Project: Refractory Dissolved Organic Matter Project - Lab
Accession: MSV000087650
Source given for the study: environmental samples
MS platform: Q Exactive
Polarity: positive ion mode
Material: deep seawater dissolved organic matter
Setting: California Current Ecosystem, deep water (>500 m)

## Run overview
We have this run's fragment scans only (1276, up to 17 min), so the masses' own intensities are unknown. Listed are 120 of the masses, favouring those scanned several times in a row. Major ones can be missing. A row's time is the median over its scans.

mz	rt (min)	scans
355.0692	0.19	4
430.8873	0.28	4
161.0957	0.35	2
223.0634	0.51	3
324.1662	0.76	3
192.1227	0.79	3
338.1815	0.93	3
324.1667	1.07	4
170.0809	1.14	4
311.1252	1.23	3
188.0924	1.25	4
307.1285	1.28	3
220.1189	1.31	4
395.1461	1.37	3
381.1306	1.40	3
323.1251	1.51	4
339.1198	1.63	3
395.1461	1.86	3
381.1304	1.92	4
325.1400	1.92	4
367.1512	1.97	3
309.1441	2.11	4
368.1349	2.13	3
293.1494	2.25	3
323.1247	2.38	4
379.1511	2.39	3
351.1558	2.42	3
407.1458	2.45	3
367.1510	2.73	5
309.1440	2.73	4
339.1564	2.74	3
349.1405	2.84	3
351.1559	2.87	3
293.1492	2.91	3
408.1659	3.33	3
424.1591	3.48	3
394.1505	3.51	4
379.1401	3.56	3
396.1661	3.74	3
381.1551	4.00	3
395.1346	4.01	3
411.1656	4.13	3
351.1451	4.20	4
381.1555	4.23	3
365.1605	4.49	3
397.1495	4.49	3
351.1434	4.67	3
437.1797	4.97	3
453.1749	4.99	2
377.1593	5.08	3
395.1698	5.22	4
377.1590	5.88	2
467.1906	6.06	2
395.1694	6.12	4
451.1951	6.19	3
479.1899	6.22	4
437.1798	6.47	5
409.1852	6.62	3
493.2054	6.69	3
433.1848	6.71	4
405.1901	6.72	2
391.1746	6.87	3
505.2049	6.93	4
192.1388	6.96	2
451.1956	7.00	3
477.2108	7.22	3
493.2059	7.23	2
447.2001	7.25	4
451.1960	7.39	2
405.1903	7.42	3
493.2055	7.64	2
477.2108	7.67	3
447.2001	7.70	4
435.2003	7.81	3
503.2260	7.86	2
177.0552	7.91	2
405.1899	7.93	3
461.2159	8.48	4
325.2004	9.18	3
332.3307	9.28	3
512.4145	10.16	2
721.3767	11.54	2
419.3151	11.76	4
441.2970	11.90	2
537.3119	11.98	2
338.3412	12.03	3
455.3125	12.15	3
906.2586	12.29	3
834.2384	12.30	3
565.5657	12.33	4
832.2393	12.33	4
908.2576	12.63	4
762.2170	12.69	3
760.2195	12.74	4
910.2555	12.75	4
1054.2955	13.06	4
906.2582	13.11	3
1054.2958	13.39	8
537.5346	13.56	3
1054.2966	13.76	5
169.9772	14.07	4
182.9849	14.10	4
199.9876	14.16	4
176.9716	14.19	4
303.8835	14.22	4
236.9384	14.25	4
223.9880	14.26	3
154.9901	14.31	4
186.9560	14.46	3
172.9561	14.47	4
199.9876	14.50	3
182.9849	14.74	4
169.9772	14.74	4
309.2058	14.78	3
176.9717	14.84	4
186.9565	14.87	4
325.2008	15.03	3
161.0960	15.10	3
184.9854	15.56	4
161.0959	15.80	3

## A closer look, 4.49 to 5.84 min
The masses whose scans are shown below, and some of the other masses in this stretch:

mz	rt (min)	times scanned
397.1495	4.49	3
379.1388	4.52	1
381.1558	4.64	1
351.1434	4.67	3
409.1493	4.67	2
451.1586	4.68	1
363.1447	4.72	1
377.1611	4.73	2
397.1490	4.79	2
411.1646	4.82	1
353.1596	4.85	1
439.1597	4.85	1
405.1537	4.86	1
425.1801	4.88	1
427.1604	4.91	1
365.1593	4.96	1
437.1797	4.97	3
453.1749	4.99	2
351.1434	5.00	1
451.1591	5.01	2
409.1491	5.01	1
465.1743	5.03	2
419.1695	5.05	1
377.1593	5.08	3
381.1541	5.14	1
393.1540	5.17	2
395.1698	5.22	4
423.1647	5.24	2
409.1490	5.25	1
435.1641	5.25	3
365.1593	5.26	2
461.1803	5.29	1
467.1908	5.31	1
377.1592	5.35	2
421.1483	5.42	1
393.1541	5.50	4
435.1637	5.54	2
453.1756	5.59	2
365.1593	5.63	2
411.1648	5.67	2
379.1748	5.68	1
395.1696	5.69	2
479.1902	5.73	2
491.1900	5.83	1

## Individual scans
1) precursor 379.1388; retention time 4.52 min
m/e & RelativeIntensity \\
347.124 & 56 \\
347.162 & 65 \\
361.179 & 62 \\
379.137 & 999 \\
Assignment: Tentative composition C19H23O8+. This scan alone may not settle the call.

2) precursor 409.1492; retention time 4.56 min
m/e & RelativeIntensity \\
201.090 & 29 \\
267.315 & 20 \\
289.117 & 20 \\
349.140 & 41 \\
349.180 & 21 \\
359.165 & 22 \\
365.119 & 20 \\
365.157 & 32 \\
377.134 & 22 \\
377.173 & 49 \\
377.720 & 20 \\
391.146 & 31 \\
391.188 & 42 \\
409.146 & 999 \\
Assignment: Composition C20H25O9+; not identified further. This scan alone may not settle the call.

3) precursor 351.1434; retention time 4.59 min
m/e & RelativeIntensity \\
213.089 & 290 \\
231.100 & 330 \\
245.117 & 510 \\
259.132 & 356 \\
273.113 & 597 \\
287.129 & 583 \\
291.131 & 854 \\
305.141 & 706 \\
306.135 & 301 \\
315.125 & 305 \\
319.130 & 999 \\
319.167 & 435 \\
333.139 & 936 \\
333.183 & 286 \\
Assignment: Composition C18H23O7+; not identified further. This scan alone may not settle the call.

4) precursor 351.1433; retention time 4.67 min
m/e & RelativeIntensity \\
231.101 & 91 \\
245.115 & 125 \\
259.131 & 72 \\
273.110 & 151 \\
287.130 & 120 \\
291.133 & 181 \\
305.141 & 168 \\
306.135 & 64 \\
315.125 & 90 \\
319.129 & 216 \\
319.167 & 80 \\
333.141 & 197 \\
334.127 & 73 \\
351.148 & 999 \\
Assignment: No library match. No formula scored well.

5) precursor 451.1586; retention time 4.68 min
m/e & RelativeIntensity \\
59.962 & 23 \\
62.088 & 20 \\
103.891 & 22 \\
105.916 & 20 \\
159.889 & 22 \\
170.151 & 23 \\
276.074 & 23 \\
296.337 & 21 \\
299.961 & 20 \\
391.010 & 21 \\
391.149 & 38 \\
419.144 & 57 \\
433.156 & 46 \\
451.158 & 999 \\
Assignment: Composition C22H27O10+; not identified further. This scan alone may not settle the call.

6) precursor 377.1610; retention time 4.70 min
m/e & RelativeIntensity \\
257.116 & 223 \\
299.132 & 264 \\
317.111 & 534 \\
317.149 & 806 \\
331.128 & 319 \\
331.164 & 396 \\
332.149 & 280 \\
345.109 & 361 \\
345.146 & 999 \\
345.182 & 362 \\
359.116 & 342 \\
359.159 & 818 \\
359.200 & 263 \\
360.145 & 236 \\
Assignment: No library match. No formula scored well.

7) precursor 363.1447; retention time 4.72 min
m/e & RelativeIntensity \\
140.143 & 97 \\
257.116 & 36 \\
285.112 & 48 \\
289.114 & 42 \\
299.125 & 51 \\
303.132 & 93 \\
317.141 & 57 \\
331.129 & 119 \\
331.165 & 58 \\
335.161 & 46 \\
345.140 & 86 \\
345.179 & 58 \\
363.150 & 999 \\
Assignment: Tentative composition C19H23O7+. This scan alone may not settle the call.

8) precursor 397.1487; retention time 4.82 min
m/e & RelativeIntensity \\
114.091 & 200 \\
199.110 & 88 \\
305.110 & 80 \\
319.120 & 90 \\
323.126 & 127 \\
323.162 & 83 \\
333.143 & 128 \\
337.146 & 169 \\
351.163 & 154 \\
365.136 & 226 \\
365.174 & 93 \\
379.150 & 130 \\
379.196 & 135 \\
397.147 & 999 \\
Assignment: Composition C19H25O9+; not identified further. This scan alone may not settle the call.

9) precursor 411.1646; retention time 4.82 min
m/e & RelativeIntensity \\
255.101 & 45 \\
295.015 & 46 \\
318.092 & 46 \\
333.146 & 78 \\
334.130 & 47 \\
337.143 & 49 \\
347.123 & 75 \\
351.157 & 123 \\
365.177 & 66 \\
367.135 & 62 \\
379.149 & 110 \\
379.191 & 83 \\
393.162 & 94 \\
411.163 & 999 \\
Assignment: Tentative composition C20H27O9+. This scan alone may not settle the call.

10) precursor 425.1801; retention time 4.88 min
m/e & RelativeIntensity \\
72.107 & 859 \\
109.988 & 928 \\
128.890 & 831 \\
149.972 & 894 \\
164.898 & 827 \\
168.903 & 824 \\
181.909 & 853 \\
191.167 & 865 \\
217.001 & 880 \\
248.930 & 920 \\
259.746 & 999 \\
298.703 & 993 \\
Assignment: Tentative composition C21H29O9+. This scan alone may not settle the call.

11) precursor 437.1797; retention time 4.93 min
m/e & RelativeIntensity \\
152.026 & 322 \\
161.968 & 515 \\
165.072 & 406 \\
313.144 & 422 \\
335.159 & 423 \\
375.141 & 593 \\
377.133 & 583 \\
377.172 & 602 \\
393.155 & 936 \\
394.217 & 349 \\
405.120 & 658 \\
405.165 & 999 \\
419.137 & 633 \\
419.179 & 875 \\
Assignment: Tentative composition C22H29O9+. This scan alone may not settle the call.

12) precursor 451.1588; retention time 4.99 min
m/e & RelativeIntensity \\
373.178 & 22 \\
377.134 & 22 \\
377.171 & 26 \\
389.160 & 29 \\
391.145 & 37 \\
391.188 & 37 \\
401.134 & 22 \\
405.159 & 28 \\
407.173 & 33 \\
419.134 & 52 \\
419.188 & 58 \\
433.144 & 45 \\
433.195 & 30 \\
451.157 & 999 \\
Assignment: Tentative composition C22H27O10+. This scan alone may not settle the call.

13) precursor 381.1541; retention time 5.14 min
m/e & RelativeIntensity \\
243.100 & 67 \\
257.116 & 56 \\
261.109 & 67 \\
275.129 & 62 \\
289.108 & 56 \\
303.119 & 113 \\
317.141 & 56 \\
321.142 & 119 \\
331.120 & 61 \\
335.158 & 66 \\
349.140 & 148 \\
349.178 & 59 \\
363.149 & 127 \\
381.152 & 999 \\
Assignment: Composition C19H25O8+; not identified further. This scan alone may not settle the call.

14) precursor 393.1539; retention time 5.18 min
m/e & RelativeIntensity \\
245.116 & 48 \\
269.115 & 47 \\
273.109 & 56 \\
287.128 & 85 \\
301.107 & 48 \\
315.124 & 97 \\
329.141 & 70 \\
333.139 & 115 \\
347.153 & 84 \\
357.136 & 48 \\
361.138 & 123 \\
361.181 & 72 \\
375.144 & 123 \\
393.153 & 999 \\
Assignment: Tentative composition C20H25O8+. This scan alone may not settle the call.

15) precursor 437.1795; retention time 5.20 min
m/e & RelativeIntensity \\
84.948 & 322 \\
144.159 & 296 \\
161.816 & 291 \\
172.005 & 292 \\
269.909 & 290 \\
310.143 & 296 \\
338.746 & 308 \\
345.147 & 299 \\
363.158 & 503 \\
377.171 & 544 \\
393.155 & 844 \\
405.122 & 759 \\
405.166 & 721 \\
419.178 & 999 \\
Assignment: Tentative composition C22H29O9+. This scan alone may not settle the call.

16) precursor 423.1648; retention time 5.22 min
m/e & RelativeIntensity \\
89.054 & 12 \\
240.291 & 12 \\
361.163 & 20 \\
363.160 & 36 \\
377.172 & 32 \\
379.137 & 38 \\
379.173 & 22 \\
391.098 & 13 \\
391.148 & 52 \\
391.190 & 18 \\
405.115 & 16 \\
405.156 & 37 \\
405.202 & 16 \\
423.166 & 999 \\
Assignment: Composition C21H27O9+; not identified further. This scan alone may not settle the call.

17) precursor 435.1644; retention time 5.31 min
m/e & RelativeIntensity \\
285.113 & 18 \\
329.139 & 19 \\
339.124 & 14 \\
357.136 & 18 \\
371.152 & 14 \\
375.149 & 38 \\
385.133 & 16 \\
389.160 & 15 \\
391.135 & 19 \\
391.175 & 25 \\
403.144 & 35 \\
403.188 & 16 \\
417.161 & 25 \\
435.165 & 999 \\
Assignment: Tentative composition C22H27O9+.

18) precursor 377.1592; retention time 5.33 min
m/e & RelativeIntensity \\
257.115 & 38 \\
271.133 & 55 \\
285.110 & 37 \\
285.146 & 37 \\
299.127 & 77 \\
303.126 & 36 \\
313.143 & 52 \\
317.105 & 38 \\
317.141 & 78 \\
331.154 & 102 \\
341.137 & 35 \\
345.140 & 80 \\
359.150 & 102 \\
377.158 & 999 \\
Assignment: Ion C20H25O7+, likely [M+H]+ of C20H24O7; structure open.

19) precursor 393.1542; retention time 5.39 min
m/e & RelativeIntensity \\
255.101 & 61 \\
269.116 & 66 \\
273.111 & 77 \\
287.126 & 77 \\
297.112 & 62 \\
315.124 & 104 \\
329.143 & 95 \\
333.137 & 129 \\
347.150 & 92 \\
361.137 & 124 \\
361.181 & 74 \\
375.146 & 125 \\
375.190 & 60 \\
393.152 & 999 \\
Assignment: Composition C20H25O8+; not identified further. This scan alone may not settle the call.

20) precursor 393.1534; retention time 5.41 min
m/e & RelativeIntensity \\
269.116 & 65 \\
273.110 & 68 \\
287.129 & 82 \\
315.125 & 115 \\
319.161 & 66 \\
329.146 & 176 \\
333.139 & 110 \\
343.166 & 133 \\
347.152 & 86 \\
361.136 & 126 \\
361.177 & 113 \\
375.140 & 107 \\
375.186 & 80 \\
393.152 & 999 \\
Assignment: Composition C20H25O8+; not identified further. This scan alone may not settle the call.

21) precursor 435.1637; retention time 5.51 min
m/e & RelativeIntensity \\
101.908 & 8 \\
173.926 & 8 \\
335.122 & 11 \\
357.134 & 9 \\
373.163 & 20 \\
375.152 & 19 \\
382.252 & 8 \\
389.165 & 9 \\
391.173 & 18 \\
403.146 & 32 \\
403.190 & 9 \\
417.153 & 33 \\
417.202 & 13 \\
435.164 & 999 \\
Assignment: Composition C22H27O9+; not identified further. This scan alone may not settle the call.

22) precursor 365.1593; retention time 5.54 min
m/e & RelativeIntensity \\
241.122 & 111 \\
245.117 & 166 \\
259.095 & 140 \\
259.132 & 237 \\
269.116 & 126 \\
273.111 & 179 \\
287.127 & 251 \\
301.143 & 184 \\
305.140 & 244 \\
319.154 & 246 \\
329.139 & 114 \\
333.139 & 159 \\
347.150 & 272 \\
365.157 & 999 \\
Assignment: Ion C19H25O7+, likely [M+H]+ of C19H24O7; structure open.
Assigned peaks: 365.157 = C19H25O7+ precursor; 301.143 = C18H21O4+ (CH2O2 + H2O lost); 287.127 = C17H19O4+ (C2H6O3 lost); 273.111 = C16H17O4+ (C3H8O3 lost); 269.116 = C17H17O3+; 259.132 = C16H19O3+ (C3H6O4 lost); 259.095 = C15H15O4+ (C4H10O3 lost); 245.117 = C15H17O3+ (C4H8O4 lost); 241.122 = C16H17O2+ (C3H8O5 lost)

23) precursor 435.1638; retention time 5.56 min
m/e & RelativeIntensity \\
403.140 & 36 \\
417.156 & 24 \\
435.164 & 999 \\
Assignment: Composition C22H27O9+; not identified further. This scan alone may not settle the call.

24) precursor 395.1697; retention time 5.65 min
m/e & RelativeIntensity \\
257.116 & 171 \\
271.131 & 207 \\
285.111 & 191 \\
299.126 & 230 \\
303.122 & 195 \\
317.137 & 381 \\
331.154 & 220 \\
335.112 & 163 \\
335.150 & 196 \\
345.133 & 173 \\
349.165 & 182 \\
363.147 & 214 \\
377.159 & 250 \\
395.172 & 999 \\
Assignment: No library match. No formula scored well. Mass differences fit H2O to 377.159, CH2O2 + H2O to 331.154.

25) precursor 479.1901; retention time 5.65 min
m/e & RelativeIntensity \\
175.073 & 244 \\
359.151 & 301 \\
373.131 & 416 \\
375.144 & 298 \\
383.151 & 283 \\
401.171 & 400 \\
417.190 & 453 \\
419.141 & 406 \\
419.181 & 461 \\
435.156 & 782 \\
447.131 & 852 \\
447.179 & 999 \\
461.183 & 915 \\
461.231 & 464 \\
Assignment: Tentative composition C24H31O10+. This scan alone may not settle the call.

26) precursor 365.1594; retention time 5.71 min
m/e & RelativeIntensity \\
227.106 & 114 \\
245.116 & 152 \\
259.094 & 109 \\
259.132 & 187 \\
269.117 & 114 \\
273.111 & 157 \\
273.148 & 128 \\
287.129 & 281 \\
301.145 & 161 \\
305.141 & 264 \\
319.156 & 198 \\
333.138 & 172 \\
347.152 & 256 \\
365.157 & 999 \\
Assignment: Ion C19H25O7+, likely [M+H]+ of C19H24O7; structure open.

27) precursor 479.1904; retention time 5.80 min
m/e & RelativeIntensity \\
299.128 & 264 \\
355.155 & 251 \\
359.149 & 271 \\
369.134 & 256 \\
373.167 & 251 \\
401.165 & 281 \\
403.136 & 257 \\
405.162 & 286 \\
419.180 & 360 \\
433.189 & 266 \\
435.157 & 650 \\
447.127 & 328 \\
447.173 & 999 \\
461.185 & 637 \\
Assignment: Tentative composition C24H31O10+. This scan alone may not settle the call.

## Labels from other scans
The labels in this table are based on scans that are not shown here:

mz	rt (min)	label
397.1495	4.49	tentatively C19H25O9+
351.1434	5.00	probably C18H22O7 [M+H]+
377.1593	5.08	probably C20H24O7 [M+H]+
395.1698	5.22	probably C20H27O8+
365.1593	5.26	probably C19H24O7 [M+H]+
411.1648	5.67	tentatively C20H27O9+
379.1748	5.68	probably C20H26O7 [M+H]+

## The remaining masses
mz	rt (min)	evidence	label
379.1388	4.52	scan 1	tentatively C19H23O8+
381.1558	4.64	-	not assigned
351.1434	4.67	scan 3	probably C18H23O7+
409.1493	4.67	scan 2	probably C20H25O9+
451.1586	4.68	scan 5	probably C22H27O10+
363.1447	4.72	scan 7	tentatively C19H23O7+
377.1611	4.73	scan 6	not assigned
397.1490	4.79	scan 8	probably C19H25O9+
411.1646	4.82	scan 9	tentatively C20H27O9+
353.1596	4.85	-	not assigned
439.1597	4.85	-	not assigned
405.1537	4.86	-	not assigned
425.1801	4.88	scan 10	tentatively C21H29O9+
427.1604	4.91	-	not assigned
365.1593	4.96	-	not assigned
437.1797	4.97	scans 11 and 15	tentatively C22H29O9+
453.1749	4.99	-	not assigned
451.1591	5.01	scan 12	tentatively C22H27O10+
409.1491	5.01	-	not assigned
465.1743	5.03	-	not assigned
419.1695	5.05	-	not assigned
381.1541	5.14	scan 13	probably C19H25O8+
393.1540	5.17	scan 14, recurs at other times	tentatively C20H25O8+ (perhaps background, or a peak's tail)
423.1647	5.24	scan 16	probably C21H27O9+
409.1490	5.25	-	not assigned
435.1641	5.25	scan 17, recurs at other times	tentatively C22H27O9+ (perhaps background, or a peak's tail)
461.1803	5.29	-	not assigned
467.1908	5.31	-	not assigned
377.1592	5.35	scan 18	probably C20H24O7 [M+H]+
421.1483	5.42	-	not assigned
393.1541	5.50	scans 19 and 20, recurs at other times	probably C20H25O8+ (perhaps background, or a peak's tail)
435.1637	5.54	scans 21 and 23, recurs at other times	probably C22H27O9+ (perhaps background, or a peak's tail)
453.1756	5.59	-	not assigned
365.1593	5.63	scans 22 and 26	probably C19H24O7 [M+H]+
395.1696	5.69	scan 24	not assigned
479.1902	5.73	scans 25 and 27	tentatively C24H31O10+
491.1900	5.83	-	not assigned